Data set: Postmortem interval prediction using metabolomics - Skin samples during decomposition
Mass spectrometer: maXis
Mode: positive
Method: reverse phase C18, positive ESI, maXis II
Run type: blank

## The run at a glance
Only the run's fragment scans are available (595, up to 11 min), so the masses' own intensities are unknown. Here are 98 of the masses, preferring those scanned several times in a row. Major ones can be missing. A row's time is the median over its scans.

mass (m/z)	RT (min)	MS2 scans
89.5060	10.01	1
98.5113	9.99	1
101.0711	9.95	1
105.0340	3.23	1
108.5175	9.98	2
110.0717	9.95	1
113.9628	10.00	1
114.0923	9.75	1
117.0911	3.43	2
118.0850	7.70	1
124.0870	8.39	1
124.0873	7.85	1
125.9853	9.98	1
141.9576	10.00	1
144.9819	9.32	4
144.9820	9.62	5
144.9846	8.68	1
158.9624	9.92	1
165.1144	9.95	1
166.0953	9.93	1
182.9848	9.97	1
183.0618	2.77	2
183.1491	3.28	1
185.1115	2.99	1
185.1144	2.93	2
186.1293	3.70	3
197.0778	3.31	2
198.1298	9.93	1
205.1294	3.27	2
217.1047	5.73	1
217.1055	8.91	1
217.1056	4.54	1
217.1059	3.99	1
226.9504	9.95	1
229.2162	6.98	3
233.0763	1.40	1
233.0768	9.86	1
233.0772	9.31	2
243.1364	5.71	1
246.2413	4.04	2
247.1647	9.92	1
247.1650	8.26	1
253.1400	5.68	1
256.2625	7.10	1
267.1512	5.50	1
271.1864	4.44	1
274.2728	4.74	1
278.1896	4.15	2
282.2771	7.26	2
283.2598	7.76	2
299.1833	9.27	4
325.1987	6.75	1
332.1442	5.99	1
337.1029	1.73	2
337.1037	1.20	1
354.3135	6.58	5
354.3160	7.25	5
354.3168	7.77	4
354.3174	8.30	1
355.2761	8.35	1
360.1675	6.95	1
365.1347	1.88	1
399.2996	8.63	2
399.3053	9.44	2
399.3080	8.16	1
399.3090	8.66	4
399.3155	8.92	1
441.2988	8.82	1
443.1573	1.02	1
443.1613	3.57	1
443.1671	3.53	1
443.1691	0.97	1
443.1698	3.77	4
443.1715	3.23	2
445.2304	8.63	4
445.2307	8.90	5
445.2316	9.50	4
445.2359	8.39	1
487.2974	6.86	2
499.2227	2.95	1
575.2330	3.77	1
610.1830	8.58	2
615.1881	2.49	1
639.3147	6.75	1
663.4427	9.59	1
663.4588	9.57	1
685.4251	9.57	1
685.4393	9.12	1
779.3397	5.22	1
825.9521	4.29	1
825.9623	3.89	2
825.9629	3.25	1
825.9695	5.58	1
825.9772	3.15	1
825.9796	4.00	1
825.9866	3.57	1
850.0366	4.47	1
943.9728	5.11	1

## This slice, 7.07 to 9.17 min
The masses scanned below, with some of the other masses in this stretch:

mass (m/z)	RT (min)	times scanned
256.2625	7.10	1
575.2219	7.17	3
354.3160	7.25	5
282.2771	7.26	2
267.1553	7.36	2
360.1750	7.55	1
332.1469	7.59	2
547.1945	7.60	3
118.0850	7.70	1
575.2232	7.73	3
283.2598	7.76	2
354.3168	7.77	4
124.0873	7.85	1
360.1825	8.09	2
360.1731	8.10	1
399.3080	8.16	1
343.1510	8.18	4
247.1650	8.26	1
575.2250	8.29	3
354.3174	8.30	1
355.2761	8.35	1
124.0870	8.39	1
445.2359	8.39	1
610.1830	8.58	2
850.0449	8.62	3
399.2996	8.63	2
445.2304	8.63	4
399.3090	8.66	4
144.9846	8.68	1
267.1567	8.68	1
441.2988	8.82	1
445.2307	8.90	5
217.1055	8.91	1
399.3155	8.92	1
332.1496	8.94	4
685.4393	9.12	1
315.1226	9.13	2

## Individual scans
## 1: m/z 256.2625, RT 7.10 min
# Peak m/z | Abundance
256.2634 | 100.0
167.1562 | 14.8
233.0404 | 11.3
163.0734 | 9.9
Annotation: Tentative composition C16H34NO+.

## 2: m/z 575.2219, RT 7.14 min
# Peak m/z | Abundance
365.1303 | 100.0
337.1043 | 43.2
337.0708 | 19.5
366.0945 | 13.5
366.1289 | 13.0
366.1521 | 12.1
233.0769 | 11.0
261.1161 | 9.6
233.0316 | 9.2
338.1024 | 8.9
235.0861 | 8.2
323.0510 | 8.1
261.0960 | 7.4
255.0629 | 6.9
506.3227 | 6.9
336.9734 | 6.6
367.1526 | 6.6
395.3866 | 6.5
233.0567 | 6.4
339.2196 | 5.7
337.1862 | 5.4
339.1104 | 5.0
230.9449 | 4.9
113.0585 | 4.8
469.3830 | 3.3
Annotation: Tentative composition C31H36NaO9+. This scan alone may not settle the call. Much of the strong signal is not assigned to this ion.

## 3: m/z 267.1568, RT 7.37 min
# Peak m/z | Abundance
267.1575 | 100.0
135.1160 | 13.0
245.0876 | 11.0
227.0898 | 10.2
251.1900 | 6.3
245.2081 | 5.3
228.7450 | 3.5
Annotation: Tentative composition C15H23O4+. This scan alone may not settle the call.

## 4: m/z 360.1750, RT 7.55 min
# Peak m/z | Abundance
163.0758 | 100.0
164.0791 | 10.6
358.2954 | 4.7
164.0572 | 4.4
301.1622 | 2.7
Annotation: Tentative formulas, best first: C15H26N3O7+ 0.09.

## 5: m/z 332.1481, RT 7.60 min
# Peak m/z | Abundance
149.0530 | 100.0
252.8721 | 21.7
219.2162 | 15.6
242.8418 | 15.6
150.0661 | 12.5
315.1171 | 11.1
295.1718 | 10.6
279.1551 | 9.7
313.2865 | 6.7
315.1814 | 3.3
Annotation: Tentative composition C18H22NO5+. This scan alone may not settle the call. Much of the strong signal is not assigned to this ion.

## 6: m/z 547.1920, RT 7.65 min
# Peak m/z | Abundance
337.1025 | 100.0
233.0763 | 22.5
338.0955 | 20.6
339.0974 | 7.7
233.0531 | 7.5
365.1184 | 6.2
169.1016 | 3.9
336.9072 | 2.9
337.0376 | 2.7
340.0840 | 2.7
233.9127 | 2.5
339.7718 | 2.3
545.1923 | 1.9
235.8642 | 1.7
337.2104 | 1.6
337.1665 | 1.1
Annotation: Tentative formulas, best first: C26H31N2O11+ 0.13.

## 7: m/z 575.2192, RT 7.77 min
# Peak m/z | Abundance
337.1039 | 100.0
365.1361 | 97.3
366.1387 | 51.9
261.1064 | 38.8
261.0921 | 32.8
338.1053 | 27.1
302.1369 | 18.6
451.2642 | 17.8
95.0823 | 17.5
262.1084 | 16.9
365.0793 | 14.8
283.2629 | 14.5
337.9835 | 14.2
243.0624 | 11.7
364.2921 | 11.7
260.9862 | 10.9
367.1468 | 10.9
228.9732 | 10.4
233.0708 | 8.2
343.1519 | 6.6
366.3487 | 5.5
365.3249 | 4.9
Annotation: C31H36NaO9+; most likely C31H36O9 as [M+Na]+. No structure assigned.
Annotated peaks: 243.0624 = C12H12NaO4+

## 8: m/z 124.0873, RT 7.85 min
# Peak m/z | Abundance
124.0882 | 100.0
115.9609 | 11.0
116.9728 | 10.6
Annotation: Tentative composition C6H10N3+.

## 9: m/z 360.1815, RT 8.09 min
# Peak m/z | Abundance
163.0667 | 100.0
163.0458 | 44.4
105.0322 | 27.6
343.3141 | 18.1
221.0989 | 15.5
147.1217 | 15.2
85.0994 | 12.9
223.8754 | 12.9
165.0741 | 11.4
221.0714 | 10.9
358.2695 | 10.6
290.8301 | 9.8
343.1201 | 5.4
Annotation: Tentative composition C20H26NO5+. This ion alone may not settle the call. Much of the strong signal is not assigned to this ion.

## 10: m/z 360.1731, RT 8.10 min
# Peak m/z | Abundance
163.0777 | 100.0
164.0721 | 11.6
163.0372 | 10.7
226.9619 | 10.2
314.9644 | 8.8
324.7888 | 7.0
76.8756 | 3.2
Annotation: Tentative formulas, best first: C19H26N3O2S+ 0.11.

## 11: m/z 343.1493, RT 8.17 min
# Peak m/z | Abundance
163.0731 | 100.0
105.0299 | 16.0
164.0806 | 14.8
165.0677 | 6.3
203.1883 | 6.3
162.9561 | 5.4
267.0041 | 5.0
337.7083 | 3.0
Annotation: Tentative composition C20H23O5+. This scan alone may not settle the call. Much of the strong signal is not assigned to this ion.

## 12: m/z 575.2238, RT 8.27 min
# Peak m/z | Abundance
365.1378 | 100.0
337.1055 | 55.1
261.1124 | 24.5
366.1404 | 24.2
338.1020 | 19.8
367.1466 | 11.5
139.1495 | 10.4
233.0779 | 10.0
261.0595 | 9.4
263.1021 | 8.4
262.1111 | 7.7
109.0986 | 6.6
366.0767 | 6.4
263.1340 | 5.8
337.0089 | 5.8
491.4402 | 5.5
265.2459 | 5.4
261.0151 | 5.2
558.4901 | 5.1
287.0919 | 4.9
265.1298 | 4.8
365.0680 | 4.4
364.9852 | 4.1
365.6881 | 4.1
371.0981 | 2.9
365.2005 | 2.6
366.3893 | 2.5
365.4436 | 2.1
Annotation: C31H36NaO9+; most likely C31H36O9 as [M+Na]+. No structure assigned.
Annotated peaks: 365.0680 = C20H13O7+; 265.1298 = C11H21O7+; 263.1021 = C16H16NaO2+; 233.0779 = C11H14NaO4+; 139.1495 = C10H19+

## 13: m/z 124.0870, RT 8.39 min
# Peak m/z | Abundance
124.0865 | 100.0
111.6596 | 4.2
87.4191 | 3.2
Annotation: Tentative composition C6H10N3+. Possibly formed in the source.

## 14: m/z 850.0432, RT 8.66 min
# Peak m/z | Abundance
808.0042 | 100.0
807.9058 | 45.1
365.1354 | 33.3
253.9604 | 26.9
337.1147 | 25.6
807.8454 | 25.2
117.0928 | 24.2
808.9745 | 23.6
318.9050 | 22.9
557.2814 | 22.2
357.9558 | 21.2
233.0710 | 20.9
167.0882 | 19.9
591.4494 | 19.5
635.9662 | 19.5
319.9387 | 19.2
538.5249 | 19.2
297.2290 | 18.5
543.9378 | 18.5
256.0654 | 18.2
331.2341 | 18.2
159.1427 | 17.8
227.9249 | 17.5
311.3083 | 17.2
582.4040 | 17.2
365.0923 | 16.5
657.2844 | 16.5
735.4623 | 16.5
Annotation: Precursor loses C3H6 to 808.0042. By mass alone: 117.0928 C6H13O2+.

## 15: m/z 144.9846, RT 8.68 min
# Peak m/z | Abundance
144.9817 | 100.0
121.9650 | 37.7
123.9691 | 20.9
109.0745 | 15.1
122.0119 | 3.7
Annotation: Reads as inorganic or metal-containing ion. This scan alone may not settle the call.

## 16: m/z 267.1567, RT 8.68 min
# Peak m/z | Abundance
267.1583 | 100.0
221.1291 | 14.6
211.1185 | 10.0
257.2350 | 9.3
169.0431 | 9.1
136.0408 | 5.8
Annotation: Tentative composition C15H23O4+. This scan alone may not settle the call.

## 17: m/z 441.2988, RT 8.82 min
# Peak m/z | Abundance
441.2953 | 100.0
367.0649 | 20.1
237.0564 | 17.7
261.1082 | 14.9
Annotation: Tentative composition C26H42NaO4+. This ion alone may not settle the call.

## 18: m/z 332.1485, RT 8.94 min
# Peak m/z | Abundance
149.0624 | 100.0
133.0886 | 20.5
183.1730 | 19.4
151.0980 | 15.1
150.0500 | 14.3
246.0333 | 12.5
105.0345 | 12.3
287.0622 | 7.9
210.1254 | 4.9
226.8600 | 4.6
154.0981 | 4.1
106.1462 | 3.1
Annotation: The ion is C18H22NO5+. This scan alone may not settle the call. Much of the strong signal is not assigned to this ion.

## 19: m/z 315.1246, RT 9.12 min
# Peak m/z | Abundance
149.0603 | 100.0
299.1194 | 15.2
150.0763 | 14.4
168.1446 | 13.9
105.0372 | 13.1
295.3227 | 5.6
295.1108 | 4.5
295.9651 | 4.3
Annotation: C18H19O5+; most likely C18H18O5 as [M+H]+. No structure assigned. This scan alone may not settle the call.
Ranked candidates for C18H18O5 [M+H]+: Diethylene glycol dibenzoate, O=C(OCCOCCOC(=O)c1ccccc1)c1ccccc1: 0.24; not listed: 0.76
Annotated peaks: 149.0603 = C9H9O2+

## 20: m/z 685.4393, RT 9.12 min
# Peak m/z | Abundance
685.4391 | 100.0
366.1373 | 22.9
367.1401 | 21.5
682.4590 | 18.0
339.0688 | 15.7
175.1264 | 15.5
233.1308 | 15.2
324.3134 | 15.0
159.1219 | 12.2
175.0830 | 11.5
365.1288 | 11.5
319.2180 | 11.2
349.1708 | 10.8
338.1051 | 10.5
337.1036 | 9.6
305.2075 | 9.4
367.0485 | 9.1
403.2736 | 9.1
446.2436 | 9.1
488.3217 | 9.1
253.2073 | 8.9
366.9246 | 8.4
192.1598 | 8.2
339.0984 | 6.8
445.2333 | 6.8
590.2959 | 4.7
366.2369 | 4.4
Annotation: Tentative composition C42H63NaO4P+. This ion alone may not settle the call.

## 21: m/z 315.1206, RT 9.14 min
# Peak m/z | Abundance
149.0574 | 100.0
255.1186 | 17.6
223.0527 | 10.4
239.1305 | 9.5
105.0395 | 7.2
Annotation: Tentative composition C18H19O5+. This scan alone may not settle the call. Much of the strong signal is not assigned to this ion.

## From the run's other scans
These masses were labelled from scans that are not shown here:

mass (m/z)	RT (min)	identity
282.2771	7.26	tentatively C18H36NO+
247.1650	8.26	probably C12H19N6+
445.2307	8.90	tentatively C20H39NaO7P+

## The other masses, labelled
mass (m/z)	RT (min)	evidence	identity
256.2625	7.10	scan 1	tentatively C16H34NO+
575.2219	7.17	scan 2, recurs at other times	tentatively C31H36NaO9+ (the spectrum may be mixed) (perhaps background, or a peak's tail)
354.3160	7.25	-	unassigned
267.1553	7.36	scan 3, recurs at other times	tentatively C15H23O4+ (perhaps background, or a peak's tail)
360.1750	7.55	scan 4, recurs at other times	unassigned (perhaps background, or a peak's tail)
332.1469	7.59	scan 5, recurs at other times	tentatively C18H22NO5+ (the spectrum may be mixed) (perhaps background, or a peak's tail)
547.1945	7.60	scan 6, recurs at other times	unassigned (perhaps background, or a peak's tail)
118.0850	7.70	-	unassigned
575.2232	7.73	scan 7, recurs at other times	probably C31H36O9 [M+Na]+ (perhaps background, or a peak's tail)
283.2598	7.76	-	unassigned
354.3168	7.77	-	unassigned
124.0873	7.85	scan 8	tentatively C6H10N3+
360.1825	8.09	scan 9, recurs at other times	tentatively C20H26NO5+ (the spectrum may be mixed) (perhaps background, or a peak's tail)
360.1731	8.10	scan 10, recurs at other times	unassigned (perhaps background, or a peak's tail)
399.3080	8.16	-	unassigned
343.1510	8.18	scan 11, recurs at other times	tentatively C20H23O5+ (the spectrum may be mixed) (perhaps background, or a peak's tail)
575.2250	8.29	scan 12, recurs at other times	probably C31H36O9 [M+Na]+ (perhaps background, or a peak's tail)
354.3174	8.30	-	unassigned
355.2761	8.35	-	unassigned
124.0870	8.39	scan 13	tentatively C6H10N3+
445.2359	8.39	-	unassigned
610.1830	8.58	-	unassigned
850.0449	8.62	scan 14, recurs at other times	unassigned (perhaps background, or a peak's tail)
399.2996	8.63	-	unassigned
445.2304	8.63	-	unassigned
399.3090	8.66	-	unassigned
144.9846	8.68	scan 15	probably an inorganic or metal-containing ion
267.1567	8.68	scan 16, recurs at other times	tentatively C15H23O4+ (perhaps background, or a peak's tail)
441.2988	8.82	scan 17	tentatively C26H42NaO4+
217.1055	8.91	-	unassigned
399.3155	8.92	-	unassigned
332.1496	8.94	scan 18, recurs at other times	probably C18H22NO5+ (the spectrum may be mixed) (perhaps background, or a peak's tail)
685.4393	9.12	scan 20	tentatively C42H63NaO4P+
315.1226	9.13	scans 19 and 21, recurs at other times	probably C18H18O5 [M+H]+ (perhaps background, or a peak's tail)